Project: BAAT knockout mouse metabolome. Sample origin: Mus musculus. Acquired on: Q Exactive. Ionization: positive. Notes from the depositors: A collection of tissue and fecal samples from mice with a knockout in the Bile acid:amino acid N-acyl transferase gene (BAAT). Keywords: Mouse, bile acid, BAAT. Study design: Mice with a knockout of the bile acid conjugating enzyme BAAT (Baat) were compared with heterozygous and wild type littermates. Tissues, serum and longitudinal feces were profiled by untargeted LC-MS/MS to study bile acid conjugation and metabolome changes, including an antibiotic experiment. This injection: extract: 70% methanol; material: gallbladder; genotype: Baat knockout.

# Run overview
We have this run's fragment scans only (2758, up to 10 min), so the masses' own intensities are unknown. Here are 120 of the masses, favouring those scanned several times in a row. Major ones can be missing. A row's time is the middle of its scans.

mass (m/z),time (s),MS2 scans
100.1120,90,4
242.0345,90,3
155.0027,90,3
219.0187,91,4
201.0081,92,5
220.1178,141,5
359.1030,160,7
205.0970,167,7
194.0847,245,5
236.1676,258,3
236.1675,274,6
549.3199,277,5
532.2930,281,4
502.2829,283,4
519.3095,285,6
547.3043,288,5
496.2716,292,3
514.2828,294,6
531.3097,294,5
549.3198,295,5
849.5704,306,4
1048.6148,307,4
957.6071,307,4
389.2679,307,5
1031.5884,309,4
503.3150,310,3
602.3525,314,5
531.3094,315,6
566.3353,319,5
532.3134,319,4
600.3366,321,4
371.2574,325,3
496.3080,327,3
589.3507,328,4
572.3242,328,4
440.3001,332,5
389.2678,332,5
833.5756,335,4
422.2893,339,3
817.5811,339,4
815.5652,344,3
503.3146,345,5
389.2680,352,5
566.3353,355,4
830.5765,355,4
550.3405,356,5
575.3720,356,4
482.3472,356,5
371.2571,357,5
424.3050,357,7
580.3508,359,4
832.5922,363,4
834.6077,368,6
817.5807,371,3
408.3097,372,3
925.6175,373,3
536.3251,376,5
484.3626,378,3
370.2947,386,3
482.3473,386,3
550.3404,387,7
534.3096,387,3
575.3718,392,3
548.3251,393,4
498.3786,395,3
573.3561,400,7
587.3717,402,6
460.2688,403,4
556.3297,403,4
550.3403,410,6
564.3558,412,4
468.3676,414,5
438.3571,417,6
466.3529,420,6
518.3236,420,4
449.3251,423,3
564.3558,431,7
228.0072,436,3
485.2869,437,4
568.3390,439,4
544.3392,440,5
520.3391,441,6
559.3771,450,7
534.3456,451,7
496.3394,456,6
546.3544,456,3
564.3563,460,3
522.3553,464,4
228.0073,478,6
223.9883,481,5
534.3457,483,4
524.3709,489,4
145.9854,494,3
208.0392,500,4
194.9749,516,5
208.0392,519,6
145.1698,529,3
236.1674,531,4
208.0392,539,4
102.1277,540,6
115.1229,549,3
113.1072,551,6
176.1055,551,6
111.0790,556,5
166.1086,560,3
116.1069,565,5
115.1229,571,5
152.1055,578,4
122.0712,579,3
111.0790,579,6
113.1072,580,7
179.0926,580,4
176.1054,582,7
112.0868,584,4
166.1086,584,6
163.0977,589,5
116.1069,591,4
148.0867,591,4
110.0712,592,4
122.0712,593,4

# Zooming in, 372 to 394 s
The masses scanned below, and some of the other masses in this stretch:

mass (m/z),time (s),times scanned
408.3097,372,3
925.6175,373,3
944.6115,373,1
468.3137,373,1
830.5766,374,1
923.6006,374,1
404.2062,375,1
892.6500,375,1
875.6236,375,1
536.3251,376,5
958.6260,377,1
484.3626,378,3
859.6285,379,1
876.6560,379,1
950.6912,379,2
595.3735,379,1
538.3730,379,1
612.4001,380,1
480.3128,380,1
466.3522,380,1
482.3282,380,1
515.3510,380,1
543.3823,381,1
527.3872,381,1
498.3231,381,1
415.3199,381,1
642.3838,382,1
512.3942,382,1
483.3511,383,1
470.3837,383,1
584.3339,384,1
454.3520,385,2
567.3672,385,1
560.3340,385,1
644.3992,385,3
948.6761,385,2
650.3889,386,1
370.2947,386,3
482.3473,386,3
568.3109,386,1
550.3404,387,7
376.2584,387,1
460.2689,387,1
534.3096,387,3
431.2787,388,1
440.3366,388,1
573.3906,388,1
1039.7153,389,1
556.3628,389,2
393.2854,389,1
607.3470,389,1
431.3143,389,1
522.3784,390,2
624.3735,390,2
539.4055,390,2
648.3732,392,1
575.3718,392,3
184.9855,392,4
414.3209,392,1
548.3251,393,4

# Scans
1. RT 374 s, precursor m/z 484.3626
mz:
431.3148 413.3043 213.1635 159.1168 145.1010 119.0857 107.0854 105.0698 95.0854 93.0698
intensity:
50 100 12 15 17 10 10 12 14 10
The ion is C27H50NO6+. (p = 1.00) Class: Steroids and steroid derivatives.

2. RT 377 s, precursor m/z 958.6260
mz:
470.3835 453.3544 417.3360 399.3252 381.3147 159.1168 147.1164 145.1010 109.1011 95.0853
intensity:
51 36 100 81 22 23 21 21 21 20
Fragments with one fitting formula: 147.1164 C11H15+, 109.1011 C8H13+, 95.0853 C7H11+.

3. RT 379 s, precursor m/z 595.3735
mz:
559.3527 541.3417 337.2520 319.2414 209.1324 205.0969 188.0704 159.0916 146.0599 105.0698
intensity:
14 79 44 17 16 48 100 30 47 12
[M+H]+ of Trp-CA (C35H50N2O6); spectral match. CC(CCC(=O)NC(Cc1c[nH]c2ccccc12)C(=O)O)C1CCC2C3C(O)CC4CC(O)CCC4(C)C3CC(O)C12C

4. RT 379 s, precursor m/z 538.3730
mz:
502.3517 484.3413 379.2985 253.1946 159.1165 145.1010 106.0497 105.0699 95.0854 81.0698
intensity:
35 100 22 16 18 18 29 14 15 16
Likely formula C30H51NO7 ([M+H]+, ion C30H52NO7+). (p = 0.98). Class: Steroids and steroid derivatives.
Ranked candidates for C30H51NO7 [M+H]+:
CC(CCCC(C)C1CCC2C3C(O)CC4CC(O)CCC4(C)C3CC(O)C12C)C(=O)NC(CO)C(=O)O (in silico), p=0.15
none of these, p=0.85

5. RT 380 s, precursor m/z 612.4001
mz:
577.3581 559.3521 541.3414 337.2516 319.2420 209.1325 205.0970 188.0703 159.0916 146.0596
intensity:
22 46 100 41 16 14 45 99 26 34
Appears at about the same time as scan 3, and together they fit one molecule, C35H50N2O6, as [M+H]+ there and [M+NH4]+ here. The ion is then C35H54N3O6+.
Ranked candidates for C35H50N2O6 [M+NH4]+:
Trp-CA, CC(CCC(=O)NC(Cc1c[nH]c2ccccc12)C(=O)O)C1CCC2C3C(O)CC4CC(O)CCC4(C)C3CC(O)C12C, p=0.22
Trp-bMCA, CC(CCC(=O)NC(Cc1c[nH]c2ccccc12)C(=O)O)C1CCC2C3C(O)C(O)C4CC(O)CCC4(C)C3CCC12C (in silico), p=0.13
none of these, p=0.65

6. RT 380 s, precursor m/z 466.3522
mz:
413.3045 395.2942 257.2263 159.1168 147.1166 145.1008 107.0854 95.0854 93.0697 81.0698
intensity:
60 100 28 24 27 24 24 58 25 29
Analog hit: a known compound | CCC1C(O)C2C(CC(O)C3(C)C(C(C)CC(C)C(=O)O)CCC23)C2(C)CCC(O)CC12 | [M+NH4]+ | delta -2.0157 | -H2. Ion C27H48NO5+, neutral C27H44O5. The scaffold is a hypothesis.

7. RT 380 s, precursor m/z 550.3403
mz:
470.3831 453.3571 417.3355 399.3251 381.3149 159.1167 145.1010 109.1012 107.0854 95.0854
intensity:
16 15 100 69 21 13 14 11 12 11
The ion is C27H52NO8S+.

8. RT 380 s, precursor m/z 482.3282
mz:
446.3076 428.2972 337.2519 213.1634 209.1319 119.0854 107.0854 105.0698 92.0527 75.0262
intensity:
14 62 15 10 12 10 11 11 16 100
The ion is C27H48NO4S+. (p = 1.00) Class: Steroids and steroid derivatives.

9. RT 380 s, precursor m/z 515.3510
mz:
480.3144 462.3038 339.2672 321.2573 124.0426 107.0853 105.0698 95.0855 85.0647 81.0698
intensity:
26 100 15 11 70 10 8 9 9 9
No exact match. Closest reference: Taurochenodeoxycholic acid, CC(CCC(=O)NCCS(=O)(=O)O)C1CCC2C3C(O)CC4CC(O)CCC4(C)C3CCC12C ([M+NH4]+ 517.3306), shifted by -1.9793 (+CH2 -O). Formula C27H47NO5S, [M+NH4]+. The formula is firmer than the structure.

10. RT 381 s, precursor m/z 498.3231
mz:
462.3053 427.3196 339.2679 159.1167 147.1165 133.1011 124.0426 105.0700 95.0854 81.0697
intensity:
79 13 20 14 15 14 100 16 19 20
Elutes with scan 9, and together they fit one molecule, C27H47NO5S, as [M+NH4]+ there and [M+H]+ here. That would make the ion C27H48NO5S+.

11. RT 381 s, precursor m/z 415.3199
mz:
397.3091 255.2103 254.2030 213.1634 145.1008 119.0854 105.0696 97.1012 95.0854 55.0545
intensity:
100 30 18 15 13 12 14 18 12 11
The ion is C27H43O3+. (p = 1.00) Class: Steroids and steroid derivatives.

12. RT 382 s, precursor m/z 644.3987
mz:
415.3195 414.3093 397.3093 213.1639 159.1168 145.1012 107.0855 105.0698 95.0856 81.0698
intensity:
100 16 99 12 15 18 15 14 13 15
Likely formula C33H54O11 ([M+NH4]+, ion C33H58NO11+). (p = 0.97) Class: Steroids and steroid derivatives.

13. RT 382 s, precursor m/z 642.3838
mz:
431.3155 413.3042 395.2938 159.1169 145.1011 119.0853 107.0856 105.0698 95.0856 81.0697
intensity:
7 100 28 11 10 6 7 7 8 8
Likely formula C33H52O11 ([M+NH4]+, ion C33H56NO11+). (p = 0.99) Class: Steroids and steroid derivatives.

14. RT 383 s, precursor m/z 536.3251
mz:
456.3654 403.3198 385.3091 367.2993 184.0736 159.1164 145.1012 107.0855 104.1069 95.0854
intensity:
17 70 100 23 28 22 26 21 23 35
The ion is C26H50NO8S+. (p = 0.98) Class: Steroids and steroid derivatives.

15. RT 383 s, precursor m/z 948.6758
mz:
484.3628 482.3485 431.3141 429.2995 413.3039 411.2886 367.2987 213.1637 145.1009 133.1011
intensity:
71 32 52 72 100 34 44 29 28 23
No confident match or formula.

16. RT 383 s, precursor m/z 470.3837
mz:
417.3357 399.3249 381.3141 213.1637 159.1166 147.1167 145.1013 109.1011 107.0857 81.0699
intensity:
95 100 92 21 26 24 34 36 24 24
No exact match. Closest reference: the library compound, CCC1C(O)C2C(CC(O)C3(C)C(C(C)CC(C)C(=O)O)CCC23)C2(C)CCC(O)CC12 ([M+NH4]+ 468.3684), shifted by +2.0157 (+H2). Formula C27H48O5, [M+NH4]+. Most simply two more hydrogens (a reduced form), position undetermined. The link is tentative.

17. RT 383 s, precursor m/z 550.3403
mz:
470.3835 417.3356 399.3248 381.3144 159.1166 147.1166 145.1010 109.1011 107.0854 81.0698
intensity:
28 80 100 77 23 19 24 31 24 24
The ion is C27H52NO8S+. (p = 0.99) Class: Steroids and steroid derivatives.

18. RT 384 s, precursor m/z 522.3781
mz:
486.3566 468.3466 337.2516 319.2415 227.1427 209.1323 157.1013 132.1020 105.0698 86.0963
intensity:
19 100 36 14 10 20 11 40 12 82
The ion is C30H52NO6+. (p = 1.00) Class: Steroids and steroid derivatives.

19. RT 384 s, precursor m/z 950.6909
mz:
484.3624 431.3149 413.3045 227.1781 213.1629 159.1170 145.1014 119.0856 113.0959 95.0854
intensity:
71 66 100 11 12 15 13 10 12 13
Likely CC(CCCC(CO)C(=O)O)C1CCC2C3C(O)CC4CC(O)CCC4(C)C3CC(O)C12C or a close isomer (C27H46O6, [2M+NH4]+). (p = 0.74) Class: Steroids and steroid derivatives. Another ion of the same compound would help confirm this.

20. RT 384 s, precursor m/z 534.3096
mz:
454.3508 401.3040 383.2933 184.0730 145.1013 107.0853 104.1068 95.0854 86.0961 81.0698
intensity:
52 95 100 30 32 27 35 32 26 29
Ion formula probably C26H48NO8S+. (p = 0.54)

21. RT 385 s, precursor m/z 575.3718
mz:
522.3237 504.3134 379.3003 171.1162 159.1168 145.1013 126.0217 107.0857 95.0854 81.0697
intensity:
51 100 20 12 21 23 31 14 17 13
[M+NH4]+ of C29H51NO7S; a weak lead is CC(CCCC(C)C1CCC2C3C(O)CC4CC(O)CCC4(C)C3CC(O)C12C)C(=O)NCCS(=O)(=O)O or something close to it. (p = 0.53). Class: Steroids and steroid derivatives.
Ranked candidates for C29H51NO7S [M+NH4]+:
CC(CCCC(C)C1CCC2C3C(O)CC4CC(O)CCC4(C)C3CC(O)C12C)C(=O)NCCS(=O)(=O)O, p=0.27
CC(CCCC(C)C1CCC2C3C(O)CC4CC(O)CC(O)C4(C)C3CCC12C)C(=O)NCCS(=O)(=O)O, p=0.03
none of these, p=0.70

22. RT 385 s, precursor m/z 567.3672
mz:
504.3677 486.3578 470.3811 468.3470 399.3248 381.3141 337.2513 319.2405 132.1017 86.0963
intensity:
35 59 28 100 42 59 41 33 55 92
The ion is C27H55N2O8S+. Another ion of the same compound would help confirm this. (p = 0.91)

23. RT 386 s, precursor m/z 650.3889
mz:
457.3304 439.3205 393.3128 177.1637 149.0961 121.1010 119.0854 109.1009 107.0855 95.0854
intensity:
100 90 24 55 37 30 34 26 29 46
Likely formula C35H52O10 ([M+NH4]+, ion C35H56NO10+). (p = 0.94)

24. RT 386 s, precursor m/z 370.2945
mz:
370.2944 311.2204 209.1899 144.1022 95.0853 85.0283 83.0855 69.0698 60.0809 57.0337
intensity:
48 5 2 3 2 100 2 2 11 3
Lipid: CAR 14:1 (C21H39NO4, [M+H]+).

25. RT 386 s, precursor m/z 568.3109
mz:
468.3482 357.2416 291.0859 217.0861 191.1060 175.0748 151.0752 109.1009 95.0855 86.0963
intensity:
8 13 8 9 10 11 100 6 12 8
Likely formula C29H42O10 ([M+NH4]+, ion C29H46NO10+). (p = 0.95)

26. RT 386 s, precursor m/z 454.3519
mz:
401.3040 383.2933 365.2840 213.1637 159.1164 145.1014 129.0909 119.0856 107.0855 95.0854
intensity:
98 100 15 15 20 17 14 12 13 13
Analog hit: trihydroxycholestanoic acid | CC(CCCC(C)C1CCC2C3C(O)CC4CC(O)CCC4(C)C3CC(O)C12C)C(=O)O | [M+NH4]+ | delta -14.0157 | -CH2. So [M+NH4]+ of C26H44O5. Probably one CH2 fewer (demethylated form or lower homolog); the site is not known. The link is tentative.

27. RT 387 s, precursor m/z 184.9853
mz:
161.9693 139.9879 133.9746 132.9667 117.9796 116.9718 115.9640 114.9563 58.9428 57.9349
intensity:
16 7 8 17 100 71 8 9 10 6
Reads as inorganic or metal-containing ion. (p = 0.80)

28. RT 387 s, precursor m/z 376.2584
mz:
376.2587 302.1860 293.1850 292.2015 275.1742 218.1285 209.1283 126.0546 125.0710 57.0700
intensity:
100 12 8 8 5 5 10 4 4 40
The ion is C21H34N3O3+. (p = 0.97) Class: Benzene and substituted derivatives.

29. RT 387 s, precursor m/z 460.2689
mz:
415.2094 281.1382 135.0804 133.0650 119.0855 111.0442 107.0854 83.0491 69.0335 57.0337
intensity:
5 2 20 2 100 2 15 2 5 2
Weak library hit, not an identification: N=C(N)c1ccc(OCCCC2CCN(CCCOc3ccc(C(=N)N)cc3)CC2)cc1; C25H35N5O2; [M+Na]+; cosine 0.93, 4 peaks. Formula candidates: C26H38NO6+, score 0.85. Fragments with one fitting formula: 135.0804 C9H11O+, 119.0855 C9H11+, 107.0854 C8H11+.

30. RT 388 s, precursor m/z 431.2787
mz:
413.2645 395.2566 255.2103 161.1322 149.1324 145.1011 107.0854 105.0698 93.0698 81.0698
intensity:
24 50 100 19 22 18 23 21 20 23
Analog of Bufalin (CC12CCC(O)CC1CCC1C2CCC2(C)C(c3ccc(=O)oc3)CCC12O); mass difference +44.0262, +C2H4O. So [M+H]+ of C26H38O5. The link is tentative.

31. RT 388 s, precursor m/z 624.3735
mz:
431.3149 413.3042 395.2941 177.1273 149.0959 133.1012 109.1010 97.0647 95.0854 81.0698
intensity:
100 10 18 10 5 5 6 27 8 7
Likely formula C33H50O10 ([M+NH4]+, ion C33H54NO10+). (p = 0.98) Class: Steroids and steroid derivatives.

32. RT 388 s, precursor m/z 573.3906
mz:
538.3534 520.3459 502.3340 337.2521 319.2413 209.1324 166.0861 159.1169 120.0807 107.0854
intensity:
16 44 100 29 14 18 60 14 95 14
Likely formula C33H49NO6 ([M+NH4]+, ion C33H53N2O6+). (p = 0.98). Class: Steroids and steroid derivatives.
Ranked candidates for C33H49NO6 [M+NH4]+:
Phe-CA, CC(CCC(=O)NC(Cc1ccccc1)C(=O)O)C1CCC2C3C(O)CC4CC(O)CCC4(C)C3CC(O)C12C, p=0.20
Phe-gMCA, CC(CCC(=O)NC(Cc1ccccc1)C(=O)O)C1CCC2C3C(O)C(O)C4CC(O)CCC4(C)C3CCC12C (in silico), p=0.16
none of these, p=0.64

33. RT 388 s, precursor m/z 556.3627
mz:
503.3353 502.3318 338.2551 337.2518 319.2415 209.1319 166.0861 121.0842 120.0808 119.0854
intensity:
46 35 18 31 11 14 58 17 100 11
Comes out with scan 32, and together they fit one molecule, C33H49NO6, as [M+NH4]+ there and [M+H]+ here. Formula C33H49NO6, ion [M+H]+. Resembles Phe-CA (CC(CCC(=O)NC(Cc1ccccc1)C(=O)O)C1CCC2C3C(O)CC4CC(O)CCC4(C)C3CC(O)C12C) but not peak for peak; possibly an isomer. The spectrum does not separate it from Phe-gMCA (CC(CCC(=O)NC(Cc1ccccc1)C(=O)O)C1CCC2C3C(O)C(O)C4CC(O)CCC4(C)C3CCC12C).

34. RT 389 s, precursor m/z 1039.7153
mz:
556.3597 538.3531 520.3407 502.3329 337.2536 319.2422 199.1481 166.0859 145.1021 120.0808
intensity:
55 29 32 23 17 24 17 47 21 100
Fragments with one fitting formula: 120.0808 C8H10N+.

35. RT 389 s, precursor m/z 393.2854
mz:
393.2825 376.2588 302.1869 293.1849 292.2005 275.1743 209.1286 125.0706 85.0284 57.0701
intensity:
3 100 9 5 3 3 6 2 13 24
Tentatively CC(C)(C)C(=O)Nc1cc(NC(=O)C(C)(C)C)cc(NC(=O)C(C)(C)C)c1 (C21H33N3O3, [M+NH4]+). (p = 0.59). Class: Benzene and substituted derivatives.
Ranked candidates for C21H33N3O3 [M+NH4]+:
CC(C)(C)C(=O)Nc1cc(NC(=O)C(C)(C)C)cc(NC(=O)C(C)(C)C)c1, p=0.59
none of these, p=0.41

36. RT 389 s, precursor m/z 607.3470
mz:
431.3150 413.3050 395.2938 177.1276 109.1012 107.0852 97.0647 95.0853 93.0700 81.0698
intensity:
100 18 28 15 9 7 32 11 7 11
Comes out with scan 31, and the two masses fit one molecule, C33H50O10, as [M+NH4]+ there and [M+H]+ here. The ion is then C33H51O10+.

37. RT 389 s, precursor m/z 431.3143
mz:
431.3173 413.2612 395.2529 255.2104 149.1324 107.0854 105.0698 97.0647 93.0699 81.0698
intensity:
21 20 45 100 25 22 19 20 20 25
The ion is C27H43O4+. (p = 0.99)

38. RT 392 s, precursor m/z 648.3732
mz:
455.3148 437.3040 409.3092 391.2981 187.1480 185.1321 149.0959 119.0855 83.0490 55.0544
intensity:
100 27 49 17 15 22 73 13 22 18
Likely formula C35H50O10 ([M+NH4]+, ion C35H54NO10+). (p = 0.96)

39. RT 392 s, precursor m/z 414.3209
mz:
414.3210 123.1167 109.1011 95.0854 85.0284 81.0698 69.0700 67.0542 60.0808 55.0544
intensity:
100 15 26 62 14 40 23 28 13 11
The ion is C23H44NO5+. (p = 1.00)

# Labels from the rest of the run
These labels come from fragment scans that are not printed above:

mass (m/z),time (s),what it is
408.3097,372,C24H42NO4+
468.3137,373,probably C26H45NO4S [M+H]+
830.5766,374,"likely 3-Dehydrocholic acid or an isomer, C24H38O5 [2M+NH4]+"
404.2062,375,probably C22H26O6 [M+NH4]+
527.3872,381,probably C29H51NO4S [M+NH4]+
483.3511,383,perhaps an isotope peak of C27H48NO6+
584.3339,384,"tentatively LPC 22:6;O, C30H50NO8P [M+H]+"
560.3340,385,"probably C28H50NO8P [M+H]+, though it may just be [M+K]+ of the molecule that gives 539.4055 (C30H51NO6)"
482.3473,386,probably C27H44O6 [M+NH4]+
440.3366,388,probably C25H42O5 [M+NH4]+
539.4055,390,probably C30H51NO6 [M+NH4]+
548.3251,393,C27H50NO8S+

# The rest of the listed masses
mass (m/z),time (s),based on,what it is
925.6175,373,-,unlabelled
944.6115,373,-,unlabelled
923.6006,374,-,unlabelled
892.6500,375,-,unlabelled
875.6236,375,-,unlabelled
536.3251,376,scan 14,C26H50NO8S+
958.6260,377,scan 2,unlabelled
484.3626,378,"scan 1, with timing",probably [M+NH4]+ of the molecule that gives 950.6912 (C27H46O6)
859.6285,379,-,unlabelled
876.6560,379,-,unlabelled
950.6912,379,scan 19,"likely CC(CCCC(CO)C(=O)O)C1CCC2C3C(O)CC4CC(O)CCC4(C)C3CC(O)C12C or an isomer, C27H46O6 [2M+NH4]+"
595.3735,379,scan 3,"putatively Trp-CA, C35H50N2O6 [M+H]+"
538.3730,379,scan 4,probably C30H51NO7 [M+H]+
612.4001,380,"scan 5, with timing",probably [M+NH4]+ of the molecule that gives 595.3735 (putatively Trp-CA)
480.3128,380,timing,probably [M+H-H2O]+ of the molecule that gives 498.3231 (C27H47NO5S)
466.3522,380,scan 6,probably C27H44O5 [M+NH4]+
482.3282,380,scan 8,C27H48NO4S+
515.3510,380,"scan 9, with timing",probably [M+NH4]+ of the molecule that gives 498.3231 (C27H47NO5S)
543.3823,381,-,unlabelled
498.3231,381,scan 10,probably C27H47NO5S [M+H]+
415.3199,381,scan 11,C27H43O3+
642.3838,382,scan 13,probably C33H52O11 [M+NH4]+
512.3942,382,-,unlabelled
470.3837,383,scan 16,probably C27H48O5 [M+NH4]+
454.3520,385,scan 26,probably C26H44O5 [M+NH4]+
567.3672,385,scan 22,probably C27H55N2O8S+
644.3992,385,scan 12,probably C33H54O11 [M+NH4]+
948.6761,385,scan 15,unlabelled
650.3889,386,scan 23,probably C35H52O10 [M+NH4]+
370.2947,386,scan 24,"CAR 14:1, C21H39NO4 [M+H]+"
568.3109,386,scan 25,probably C29H42O10 [M+NH4]+
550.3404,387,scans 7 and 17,probably C27H52NO8S+
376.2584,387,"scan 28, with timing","probably [M+H]+ of the molecule that gives 393.2854 (C21H33N3O3), usually a lab contaminant"
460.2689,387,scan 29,unlabelled
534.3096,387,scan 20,tentatively C26H48NO8S+
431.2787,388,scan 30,probably C26H38O5 [M+H]+
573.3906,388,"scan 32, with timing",probably [M+NH4]+ of the molecule that gives 556.3628 (tentatively Phe-CA or an isomer)
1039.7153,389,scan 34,unlabelled
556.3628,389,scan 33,"tentatively Phe-CA or an isomer, C33H49NO6 [M+H]+"
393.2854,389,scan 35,"tentatively CC(C)(C)C(=O)Nc1cc(NC(=O)C(C)(C)C)cc(NC(=O)C(C)(C)C)c1, C21H33N3O3 [M+NH4]+, usually a lab contaminant"
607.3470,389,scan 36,probably C33H50O10 [M+H]+
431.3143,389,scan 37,C27H43O4+
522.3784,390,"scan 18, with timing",probably [M+H]+ of the molecule that gives 539.4055 (C30H51NO6)
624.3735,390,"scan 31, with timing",probably [M+NH4]+ of the molecule that gives 607.3470 (C33H50O10)
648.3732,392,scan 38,probably C35H50O10 [M+NH4]+
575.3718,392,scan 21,"tentatively CC(CCCC(C)C1CCC2C3C(O)CC4CC(O)CCC4(C)C3CC(O)C12C)C(=O)NCCS(=O)(=O)O or an isomer, C29H51NO7S [M+NH4]+"
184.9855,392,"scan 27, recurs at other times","probably an inorganic or metal-containing ion (perhaps background, or a peak's tail)"
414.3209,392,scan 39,C23H44NO5+

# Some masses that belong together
- At 379 s, 2 masses probably come from one molecule, likely CC(CCCC(CO)C(=O)O)C1CCC2C3C(O)CC4CC(O)CCC4(C)C3CC(O)C12C or an isomer (C27H46O6): 950.6912 [2M+NH4]+ and 484.3626 [M+NH4]+.
- At 379 s, 2 masses probably come from one molecule, putatively Trp-CA (C35H50N2O6): 595.3735 [M+H]+ and 612.4001 [M+NH4]+.
- At 381 s, 3 masses probably come from one molecule, C27H47NO5S: 498.3231 [M+H]+, 515.3510 [M+NH4]+ and 480.3128 [M+H-H2O]+.
- At 389 s, 2 masses probably come from one molecule, tentatively Phe-CA or an isomer (C33H49NO6): 556.3628 [M+H]+ and 573.3906 [M+NH4]+.
- At 389 s, 2 masses probably come from one molecule, tentatively CC(C)(C)C(=O)Nc1cc(NC(=O)C(C)(C)C)cc(NC(=O)C(C)(C)C)c1 (C21H33N3O3), usually a lab contaminant: 393.2854 [M+NH4]+ and 376.2584 [M+H]+.
- At 389 s, 2 masses probably come from one molecule, C33H50O10: 607.3470 [M+H]+ and 624.3735 [M+NH4]+.
- At 390 s, 2 masses probably come from one molecule, C30H51NO6: 539.4055 [M+NH4]+ and 522.3784 [M+H]+.